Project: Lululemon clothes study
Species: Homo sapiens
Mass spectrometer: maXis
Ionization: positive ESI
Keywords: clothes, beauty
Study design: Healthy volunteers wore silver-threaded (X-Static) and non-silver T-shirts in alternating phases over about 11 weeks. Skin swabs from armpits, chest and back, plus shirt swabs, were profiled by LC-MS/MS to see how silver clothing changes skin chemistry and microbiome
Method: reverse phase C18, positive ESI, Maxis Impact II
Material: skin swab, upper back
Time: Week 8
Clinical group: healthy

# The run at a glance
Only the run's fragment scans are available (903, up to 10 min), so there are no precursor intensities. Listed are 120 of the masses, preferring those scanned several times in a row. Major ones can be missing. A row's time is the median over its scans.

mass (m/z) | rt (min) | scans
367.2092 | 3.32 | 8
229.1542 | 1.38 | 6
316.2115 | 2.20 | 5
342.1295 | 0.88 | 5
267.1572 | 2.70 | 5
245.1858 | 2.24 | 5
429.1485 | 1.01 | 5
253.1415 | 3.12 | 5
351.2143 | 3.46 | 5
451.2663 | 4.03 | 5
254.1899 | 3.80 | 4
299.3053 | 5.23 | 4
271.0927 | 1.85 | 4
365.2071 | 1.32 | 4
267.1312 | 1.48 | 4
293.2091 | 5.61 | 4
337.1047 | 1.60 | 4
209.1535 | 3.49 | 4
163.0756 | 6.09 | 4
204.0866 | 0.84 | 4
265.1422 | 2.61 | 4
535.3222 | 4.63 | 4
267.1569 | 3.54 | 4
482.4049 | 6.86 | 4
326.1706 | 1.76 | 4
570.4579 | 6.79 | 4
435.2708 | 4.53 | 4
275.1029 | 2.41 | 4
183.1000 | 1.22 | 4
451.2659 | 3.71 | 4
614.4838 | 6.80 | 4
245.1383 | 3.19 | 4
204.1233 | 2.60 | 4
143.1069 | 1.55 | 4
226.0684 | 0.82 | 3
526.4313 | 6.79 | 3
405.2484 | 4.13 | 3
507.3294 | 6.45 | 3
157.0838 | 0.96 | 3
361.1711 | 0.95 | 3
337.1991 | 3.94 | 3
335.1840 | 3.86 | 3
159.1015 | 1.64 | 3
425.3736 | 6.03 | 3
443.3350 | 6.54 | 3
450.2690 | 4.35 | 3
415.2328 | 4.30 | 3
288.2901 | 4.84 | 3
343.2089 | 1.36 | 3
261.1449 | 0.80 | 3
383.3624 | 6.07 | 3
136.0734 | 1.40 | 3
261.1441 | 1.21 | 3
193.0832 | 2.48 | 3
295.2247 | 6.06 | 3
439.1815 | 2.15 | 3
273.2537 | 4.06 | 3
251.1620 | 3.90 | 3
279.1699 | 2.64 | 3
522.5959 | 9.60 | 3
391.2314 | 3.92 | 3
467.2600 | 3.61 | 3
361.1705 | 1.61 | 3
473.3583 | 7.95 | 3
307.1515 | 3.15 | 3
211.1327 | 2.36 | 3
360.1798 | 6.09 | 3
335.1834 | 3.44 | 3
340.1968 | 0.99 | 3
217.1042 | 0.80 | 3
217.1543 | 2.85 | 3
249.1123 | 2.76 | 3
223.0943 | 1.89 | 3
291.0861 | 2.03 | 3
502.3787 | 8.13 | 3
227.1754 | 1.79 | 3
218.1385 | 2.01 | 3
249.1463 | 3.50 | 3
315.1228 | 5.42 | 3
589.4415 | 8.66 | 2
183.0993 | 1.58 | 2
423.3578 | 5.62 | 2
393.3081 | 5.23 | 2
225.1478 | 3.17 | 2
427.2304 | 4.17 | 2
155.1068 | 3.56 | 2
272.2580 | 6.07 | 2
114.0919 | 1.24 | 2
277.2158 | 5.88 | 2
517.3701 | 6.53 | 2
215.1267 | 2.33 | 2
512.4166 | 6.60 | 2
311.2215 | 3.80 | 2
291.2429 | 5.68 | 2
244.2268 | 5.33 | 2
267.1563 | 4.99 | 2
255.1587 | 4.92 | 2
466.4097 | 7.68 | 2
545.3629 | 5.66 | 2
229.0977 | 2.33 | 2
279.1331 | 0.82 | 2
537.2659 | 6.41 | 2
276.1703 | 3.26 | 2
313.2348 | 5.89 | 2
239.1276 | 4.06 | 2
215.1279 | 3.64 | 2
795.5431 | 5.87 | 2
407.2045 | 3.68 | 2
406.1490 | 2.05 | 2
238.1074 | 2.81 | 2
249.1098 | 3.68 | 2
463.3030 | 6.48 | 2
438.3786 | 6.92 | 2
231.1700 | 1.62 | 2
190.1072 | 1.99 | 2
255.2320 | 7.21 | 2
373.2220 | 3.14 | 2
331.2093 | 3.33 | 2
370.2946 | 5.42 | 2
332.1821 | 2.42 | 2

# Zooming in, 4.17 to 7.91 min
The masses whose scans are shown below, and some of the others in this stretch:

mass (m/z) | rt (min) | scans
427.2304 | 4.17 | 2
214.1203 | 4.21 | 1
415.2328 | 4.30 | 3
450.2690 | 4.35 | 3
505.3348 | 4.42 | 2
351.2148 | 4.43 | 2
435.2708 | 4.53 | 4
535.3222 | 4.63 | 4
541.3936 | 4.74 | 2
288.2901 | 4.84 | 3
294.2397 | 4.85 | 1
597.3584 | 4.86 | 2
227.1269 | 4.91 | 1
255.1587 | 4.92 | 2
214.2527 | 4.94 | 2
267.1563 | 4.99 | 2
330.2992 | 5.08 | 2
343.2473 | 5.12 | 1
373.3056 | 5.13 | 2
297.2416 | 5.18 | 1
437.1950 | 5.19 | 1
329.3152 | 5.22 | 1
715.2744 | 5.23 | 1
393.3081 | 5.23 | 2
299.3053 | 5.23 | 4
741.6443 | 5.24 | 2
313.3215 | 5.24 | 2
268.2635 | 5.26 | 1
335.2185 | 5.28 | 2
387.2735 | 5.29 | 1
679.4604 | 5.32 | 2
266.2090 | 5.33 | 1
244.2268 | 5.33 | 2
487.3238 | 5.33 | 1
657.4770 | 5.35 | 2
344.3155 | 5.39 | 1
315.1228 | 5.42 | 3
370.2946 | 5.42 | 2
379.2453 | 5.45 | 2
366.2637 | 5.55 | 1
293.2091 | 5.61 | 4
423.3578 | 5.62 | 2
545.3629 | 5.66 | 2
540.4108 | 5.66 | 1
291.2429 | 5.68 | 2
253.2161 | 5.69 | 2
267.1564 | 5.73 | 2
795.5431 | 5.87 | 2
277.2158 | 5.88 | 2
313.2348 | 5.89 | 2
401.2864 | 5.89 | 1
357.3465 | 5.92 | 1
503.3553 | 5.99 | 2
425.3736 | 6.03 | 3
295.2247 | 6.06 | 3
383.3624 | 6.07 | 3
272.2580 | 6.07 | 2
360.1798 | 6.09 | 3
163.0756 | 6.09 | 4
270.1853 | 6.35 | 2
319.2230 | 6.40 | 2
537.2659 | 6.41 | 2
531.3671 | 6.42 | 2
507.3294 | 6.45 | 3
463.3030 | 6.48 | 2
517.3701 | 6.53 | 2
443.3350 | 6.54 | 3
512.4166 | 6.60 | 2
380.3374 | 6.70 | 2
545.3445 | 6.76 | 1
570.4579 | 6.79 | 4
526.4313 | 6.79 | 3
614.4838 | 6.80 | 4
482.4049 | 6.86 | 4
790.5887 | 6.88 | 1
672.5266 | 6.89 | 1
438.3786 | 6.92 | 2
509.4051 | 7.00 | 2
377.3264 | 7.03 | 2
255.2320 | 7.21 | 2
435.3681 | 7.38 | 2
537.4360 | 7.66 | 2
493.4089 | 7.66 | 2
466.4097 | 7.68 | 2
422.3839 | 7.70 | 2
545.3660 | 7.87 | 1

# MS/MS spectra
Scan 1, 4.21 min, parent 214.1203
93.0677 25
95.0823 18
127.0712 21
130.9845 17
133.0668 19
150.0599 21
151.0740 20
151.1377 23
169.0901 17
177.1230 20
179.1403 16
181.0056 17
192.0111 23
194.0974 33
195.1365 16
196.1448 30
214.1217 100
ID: Ion formula C12H17NNaO+; adduct and structure open. This ion alone may not settle the call. Some main peaks are unassigned, so the spectrum may be mixed.

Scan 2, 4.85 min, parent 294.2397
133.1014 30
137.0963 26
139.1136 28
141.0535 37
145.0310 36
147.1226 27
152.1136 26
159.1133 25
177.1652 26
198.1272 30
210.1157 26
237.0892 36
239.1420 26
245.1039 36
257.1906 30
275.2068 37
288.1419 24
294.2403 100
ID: Best ion formula, uncertain: C16H33NNaO2+. This ion alone may not settle the call. Some main peaks are unassigned, so the spectrum may be mixed.

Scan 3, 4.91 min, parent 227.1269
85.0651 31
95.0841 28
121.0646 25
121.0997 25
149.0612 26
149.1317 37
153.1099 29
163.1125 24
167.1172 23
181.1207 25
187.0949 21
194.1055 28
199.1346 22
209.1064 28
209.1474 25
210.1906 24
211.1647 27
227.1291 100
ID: Best ion formula, uncertain: C12H19O4+. Possibly formed in the source.
Peaks:
- 227.1291 C12H19O4+ (precursor)
- 199.1346 C11H19O3+ loss of CO
- 187.0949 C9H15O4+ loss of C3H4
- 181.1207 C11H17O2+ loss of CH2O2
- 163.1125 C11H15O+ loss of CH2O2 + H2O
- 149.1317 C11H17+ loss of CH2O4
- 149.0612 C9H9O2+
- 121.0997 C9H13+ loss of C3H6O4
- 121.0646 C8H9O+ loss of C4H10O3
- 95.0841 C7H11+ loss of C5H8O4
- 85.0651 C5H9O+ loss of C7H10O3

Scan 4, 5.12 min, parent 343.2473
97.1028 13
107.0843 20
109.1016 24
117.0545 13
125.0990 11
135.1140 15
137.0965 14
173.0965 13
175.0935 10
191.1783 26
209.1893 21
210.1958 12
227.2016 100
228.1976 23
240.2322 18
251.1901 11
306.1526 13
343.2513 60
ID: Fragments with one fitting formula: 117.0545 C5H9O3+, 97.1028 C7H13+.

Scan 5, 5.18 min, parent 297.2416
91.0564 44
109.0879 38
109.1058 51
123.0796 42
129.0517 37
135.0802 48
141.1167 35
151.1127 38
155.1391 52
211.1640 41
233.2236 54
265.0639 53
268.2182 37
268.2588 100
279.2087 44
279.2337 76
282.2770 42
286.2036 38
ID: Best ion formula, uncertain: C18H33O3+. Some main peaks are unassigned, so the spectrum may be mixed.

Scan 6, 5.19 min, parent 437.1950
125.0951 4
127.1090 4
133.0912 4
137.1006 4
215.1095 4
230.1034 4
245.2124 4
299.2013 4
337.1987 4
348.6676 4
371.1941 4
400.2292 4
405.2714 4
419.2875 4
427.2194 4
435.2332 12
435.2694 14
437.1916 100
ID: Best ion formula, uncertain: C24H30NaO6+. This ion alone may not settle the call.

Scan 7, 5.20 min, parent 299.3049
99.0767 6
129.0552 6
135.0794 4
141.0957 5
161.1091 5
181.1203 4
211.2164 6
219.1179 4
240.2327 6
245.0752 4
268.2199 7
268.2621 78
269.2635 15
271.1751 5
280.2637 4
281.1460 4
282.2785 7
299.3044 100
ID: Likely formula C18H38N2O ([M+H]+, ion C18H39N2O+).
Peaks:
- 299.3044 C18H39N2O+ (precursor)
- 282.2785 C18H36NO+ loss of NH3
- 268.2621 C17H34NO+ loss of CH5N
- 240.2327 C15H30NO+ loss of C3H9N
- 211.2164 C13H27N2+ loss of C5H12O

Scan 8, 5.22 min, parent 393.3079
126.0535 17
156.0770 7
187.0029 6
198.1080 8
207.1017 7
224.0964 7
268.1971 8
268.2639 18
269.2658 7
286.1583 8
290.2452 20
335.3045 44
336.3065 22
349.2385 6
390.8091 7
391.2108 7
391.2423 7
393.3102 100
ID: Best ion formula, uncertain: C21H42N2NaO3+. A better scan would help confirm this.

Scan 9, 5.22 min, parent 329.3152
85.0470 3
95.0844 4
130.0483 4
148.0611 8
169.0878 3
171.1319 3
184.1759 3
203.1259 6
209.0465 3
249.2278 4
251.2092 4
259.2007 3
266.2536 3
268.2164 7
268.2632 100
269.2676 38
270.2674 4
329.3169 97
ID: Likely formula C19H40N2O2 ([M+H]+, ion C19H41N2O2+).
Peaks:
- 329.3169 C19H41N2O2+ (precursor)
- 268.2632 C17H34NO+ loss of C2H7NO

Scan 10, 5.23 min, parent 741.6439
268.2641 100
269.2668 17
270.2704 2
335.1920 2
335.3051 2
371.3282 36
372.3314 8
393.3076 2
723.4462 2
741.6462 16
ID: Best ion formula, uncertain: C42H85N4O6+.
Peaks:
- 741.6462 C42H85N4O6+ (precursor)
- 268.2641 C17H34NO+

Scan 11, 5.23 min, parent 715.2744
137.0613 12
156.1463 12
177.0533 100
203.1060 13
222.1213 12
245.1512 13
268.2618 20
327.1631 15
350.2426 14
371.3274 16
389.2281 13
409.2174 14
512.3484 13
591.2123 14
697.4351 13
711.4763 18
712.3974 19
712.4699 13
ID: Tentatively COc1cc(C=CC(=O)OCC(Cc2ccc(O)c(OC)c2)C(COC(=O)C=Cc2ccc(O)c(OC)c2)Cc2ccc(O)c(OC)c2)ccc1O (C40H42O12, [M+H]+).

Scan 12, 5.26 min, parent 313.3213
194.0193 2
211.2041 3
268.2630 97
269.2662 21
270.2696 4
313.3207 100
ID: Likely formula C19H40N2O ([M+H]+, ion C19H41N2O+). A better scan would help confirm this.
Peaks:
- 313.3207 C19H41N2O+ (precursor)
- 268.2630 C17H34NO+ loss of C2H7N

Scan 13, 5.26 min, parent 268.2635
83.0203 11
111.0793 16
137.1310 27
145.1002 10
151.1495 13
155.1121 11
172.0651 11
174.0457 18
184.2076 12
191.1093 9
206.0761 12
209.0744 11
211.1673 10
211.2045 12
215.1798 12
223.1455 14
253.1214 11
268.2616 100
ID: Best ion formula, uncertain: C17H34NO+. A better scan would help confirm this.

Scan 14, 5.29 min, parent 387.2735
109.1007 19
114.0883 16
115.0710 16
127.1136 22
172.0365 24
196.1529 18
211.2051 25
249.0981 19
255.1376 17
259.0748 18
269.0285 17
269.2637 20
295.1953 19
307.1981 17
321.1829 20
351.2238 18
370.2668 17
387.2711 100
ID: Best ion formula, uncertain: C19H40NaO6+. This ion alone may not settle the call.

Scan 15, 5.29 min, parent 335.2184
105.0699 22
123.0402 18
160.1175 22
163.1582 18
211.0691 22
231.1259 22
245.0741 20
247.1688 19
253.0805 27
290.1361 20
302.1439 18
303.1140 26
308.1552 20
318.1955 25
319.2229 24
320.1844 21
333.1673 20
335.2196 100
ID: Best ion formula, uncertain: C18H32NaO4+. This ion alone may not settle the call. Some main peaks are unassigned, so the spectrum may be mixed.

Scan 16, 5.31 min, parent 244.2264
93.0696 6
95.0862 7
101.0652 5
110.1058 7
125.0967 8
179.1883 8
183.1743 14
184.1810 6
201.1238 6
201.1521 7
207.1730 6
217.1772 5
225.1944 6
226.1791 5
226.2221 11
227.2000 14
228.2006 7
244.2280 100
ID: Best ion formula, uncertain: C14H30NO2+.

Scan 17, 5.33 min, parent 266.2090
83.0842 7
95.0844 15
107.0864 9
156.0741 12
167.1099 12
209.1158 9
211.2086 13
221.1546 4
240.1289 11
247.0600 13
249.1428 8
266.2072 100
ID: Ion formula C14H29NNaO2+; adduct and structure open. This ion alone may not settle the call.

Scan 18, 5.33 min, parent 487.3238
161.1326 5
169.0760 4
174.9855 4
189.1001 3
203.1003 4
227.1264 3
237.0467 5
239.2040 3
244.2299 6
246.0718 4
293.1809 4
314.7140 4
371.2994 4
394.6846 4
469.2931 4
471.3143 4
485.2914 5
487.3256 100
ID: Best ion formula, uncertain: C24H48NaO8+. This ion alone may not settle the call.

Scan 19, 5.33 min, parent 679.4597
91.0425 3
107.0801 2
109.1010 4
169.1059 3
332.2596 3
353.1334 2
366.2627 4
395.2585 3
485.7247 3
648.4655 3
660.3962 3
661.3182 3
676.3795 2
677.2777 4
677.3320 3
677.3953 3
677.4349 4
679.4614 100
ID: Best ion formula, uncertain: C33H68NaO12+. This ion alone may not settle the call.

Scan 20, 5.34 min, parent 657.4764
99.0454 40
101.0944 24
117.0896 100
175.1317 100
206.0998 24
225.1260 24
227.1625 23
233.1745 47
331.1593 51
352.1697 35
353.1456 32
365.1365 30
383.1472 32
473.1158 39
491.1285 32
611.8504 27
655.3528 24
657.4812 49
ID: Ion formula C33H69O12+; adduct and structure open. A better scan would help confirm this.

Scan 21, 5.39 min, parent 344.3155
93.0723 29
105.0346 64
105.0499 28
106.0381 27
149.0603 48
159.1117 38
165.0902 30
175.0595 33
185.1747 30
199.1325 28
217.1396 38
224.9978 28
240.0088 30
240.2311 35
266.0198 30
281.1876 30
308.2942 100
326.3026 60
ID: Ion formula C20H42NO3+; adduct and structure open. Some main peaks are unassigned, so the spectrum may be mixed.

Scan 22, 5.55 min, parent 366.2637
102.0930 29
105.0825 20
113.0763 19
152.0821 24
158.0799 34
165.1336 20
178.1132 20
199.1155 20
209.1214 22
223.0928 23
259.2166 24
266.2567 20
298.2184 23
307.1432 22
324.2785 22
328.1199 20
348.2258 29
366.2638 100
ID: Best ion formula, uncertain: C21H36NO4+. A better scan would help confirm this.

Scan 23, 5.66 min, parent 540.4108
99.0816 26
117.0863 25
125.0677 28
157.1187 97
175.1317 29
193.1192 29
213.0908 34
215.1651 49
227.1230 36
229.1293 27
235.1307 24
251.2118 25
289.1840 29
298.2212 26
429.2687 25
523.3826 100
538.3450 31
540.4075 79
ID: Ion formula C27H58NO9+; adduct and structure open. A better scan would help confirm this.

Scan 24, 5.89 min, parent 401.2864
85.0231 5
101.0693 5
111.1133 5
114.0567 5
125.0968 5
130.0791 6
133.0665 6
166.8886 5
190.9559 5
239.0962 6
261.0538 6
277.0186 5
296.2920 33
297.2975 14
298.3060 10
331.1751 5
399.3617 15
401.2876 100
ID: Fragments with one fitting formula: 114.0567 C5H8NO2+, 101.0693 C4H9N2O+.

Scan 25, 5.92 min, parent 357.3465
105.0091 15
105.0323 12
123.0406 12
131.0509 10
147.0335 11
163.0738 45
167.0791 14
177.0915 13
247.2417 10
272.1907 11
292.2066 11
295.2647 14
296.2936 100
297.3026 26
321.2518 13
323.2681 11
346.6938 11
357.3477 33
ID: Ion formula C21H45N2O2+; adduct and structure open. A better scan would help confirm this.

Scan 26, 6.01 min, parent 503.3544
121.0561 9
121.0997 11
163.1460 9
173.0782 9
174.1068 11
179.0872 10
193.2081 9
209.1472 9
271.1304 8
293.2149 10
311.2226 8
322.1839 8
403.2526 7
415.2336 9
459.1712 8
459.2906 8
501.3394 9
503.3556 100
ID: Ion formula C25H52NaO8+; adduct and structure open. This ion alone may not settle the call.

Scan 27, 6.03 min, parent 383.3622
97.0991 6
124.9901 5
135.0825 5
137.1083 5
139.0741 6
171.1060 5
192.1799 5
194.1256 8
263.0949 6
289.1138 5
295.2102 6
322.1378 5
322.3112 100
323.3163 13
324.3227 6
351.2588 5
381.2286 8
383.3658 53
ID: Likely formula C23H46N2O2 ([M+H]+, ion C23H47N2O2+).
Peaks:
- 383.3658 C23H47N2O2+ (precursor)
- 324.3227 C21H42NO+ loss of C2H5NO
- 322.3112 C21H40NO+ loss of C2H7NO
- 139.0741 C8H11O2+
- 137.1083 C8H13N2+
Structure candidates, most likely first:
- 0.20 CCCCCCCCC=CCCCCCCCC(=O)NCCC[N+](C)(C)[O-] as [M+H]+
- 0.07 CCCCCCCCC=CCCCCCCCC(=O)NCCC[N+](C)(C)O as [M]+
- 0.73 other

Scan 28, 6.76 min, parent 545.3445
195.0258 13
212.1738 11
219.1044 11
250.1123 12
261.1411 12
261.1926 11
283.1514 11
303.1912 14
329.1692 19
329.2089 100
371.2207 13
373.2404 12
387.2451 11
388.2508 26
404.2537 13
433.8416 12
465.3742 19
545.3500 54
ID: Not annotated.

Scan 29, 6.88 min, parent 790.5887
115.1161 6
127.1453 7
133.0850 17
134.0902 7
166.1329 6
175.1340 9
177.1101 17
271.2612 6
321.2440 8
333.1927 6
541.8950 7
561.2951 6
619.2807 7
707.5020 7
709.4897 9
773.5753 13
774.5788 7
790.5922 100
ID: Best ion formula, uncertain: C39H84NO14+. This ion alone may not settle the call.
Peaks:
- 790.5922 C39H84NO14+ (precursor)
- 333.1927 C16H29O7+
- 321.2440 C20H33O3+
- 271.2612 C17H35O2+
- 177.1101 C8H17O4+
- 175.1340 C9H19O3+
- 133.0850 C6H13O3+

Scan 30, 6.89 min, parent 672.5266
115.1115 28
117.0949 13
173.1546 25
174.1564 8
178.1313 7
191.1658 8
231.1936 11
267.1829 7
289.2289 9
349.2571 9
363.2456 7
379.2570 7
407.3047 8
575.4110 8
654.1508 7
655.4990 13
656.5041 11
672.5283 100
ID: Losses from the precursor: NH3 to 655.4990.

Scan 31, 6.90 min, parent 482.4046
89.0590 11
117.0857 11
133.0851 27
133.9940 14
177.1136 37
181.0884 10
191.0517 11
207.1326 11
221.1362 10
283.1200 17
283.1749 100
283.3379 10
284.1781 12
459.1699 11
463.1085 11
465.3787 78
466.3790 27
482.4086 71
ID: Ion formula C25H56NO7+; adduct and structure open. Class: Organooxygen compounds. A better scan would help confirm this.
Peaks:
- 482.4086 C25H56NO7+ (precursor)
- 465.3787 C25H53O7+ loss of NH3
- 283.3379 C20H43+ loss of C5H13NO7
- 283.1749 C12H27O7+ loss of C13H29N

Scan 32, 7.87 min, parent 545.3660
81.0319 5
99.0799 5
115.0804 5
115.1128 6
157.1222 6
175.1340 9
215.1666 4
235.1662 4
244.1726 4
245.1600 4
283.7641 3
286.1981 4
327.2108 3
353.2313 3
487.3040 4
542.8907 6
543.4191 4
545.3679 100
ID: Best ion formula, uncertain: C27H54NaO9+. This ion alone may not settle the call.
Peaks:
- 545.3679 C27H54NaO9+ (precursor)
- 353.2313 C18H34NaO5+ loss of C9H20O4
- 327.2108 C16H32NaO5+
- 235.1662 C13H24NaO2+
- 215.1666 C12H23O3+
- 175.1340 C9H19O3+
- 157.1222 C9H17O2+
- 115.1128 C7H15O+
- 99.0799 C6H11O+

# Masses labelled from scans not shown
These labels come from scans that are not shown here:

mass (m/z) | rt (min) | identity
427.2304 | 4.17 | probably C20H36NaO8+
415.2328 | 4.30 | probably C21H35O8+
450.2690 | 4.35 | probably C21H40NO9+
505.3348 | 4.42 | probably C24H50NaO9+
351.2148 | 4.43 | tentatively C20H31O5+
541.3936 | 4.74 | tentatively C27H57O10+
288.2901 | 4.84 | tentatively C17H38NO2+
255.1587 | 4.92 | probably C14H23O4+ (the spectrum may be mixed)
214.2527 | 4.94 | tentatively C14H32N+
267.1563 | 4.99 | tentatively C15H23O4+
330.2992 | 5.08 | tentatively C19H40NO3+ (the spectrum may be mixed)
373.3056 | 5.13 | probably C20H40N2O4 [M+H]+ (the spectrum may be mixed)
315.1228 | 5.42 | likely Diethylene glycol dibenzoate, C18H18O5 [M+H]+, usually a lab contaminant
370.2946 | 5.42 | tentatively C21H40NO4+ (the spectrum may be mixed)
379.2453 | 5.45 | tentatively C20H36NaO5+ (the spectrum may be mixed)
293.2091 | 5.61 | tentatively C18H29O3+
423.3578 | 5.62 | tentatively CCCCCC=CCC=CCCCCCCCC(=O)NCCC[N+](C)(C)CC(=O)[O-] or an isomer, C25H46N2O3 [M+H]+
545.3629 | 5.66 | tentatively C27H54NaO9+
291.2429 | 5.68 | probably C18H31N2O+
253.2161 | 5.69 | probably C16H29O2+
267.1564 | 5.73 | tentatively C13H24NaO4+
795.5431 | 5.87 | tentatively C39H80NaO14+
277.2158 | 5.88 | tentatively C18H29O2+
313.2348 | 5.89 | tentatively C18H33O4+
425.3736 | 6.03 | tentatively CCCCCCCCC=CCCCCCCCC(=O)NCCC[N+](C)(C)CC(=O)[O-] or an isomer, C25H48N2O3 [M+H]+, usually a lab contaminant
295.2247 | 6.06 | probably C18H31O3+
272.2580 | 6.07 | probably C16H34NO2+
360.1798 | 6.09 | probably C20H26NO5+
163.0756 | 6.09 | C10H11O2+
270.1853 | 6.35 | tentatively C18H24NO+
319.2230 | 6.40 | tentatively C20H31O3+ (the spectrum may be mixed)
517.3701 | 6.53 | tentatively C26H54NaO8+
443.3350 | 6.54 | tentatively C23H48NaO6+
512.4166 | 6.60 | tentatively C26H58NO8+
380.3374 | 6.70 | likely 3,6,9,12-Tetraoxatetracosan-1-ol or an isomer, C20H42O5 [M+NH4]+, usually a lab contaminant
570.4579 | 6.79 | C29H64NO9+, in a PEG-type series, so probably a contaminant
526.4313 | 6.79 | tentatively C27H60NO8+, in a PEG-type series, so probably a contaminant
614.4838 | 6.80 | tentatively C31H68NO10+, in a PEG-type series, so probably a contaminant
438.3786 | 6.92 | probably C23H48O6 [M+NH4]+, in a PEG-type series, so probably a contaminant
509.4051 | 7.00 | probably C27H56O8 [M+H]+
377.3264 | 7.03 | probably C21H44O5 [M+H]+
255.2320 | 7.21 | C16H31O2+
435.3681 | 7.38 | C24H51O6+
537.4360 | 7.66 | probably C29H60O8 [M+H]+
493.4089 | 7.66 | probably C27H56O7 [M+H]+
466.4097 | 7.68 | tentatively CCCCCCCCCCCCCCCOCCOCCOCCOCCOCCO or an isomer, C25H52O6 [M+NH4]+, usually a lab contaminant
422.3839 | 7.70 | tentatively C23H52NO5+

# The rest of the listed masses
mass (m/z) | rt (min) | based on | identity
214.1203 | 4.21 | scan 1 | probably C12H17NNaO+ (the spectrum may be mixed)
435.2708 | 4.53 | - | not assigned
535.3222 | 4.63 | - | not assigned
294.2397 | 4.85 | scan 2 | tentatively C16H33NNaO2+ (the spectrum may be mixed)
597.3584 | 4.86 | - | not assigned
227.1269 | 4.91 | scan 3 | tentatively C12H19O4+
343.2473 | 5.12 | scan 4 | not assigned
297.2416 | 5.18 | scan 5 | tentatively C18H33O3+ (the spectrum may be mixed)
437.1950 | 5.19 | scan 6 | tentatively C24H30NaO6+
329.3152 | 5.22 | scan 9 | probably C19H40N2O2 [M+H]+
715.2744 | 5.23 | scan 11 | tentatively COc1cc(C=CC(=O)OCC(Cc2ccc(O)c(OC)c2)C(COC(=O)C=Cc2ccc(O)c(OC)c2)Cc2ccc(O)c(OC)c2)ccc1O, C40H42O12 [M+H]+
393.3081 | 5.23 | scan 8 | tentatively C21H42N2NaO3+
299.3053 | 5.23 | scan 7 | probably C18H38N2O [M+H]+
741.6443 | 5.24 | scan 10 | tentatively C42H85N4O6+
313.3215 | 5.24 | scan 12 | probably C19H40N2O [M+H]+
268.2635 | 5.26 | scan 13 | tentatively C17H34NO+
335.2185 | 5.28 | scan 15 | tentatively C18H32NaO4+ (the spectrum may be mixed)
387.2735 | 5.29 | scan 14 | tentatively C19H40NaO6+
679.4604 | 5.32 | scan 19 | tentatively C33H68NaO12+
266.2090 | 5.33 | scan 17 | probably C14H29NNaO2+
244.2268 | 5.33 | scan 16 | tentatively C14H30NO2+
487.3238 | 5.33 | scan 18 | tentatively C24H48NaO8+
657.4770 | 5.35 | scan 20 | probably C33H69O12+
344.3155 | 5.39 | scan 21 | probably C20H42NO3+ (the spectrum may be mixed)
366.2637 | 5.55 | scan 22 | tentatively C21H36NO4+
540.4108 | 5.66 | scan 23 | probably C27H58NO9+
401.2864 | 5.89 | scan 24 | not assigned
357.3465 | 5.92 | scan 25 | probably C21H45N2O2+
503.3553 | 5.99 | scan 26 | probably C25H52NaO8+
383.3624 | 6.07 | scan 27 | probably C23H46N2O2 [M+H]+
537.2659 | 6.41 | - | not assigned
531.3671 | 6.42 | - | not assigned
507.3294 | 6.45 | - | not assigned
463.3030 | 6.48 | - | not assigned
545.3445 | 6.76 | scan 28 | not assigned
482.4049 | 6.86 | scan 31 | probably C25H56NO7+, in a PEG-type series, so probably a contaminant
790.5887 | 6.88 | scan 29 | tentatively C39H84NO14+
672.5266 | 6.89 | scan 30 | not assigned
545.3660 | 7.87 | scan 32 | tentatively C27H54NaO9+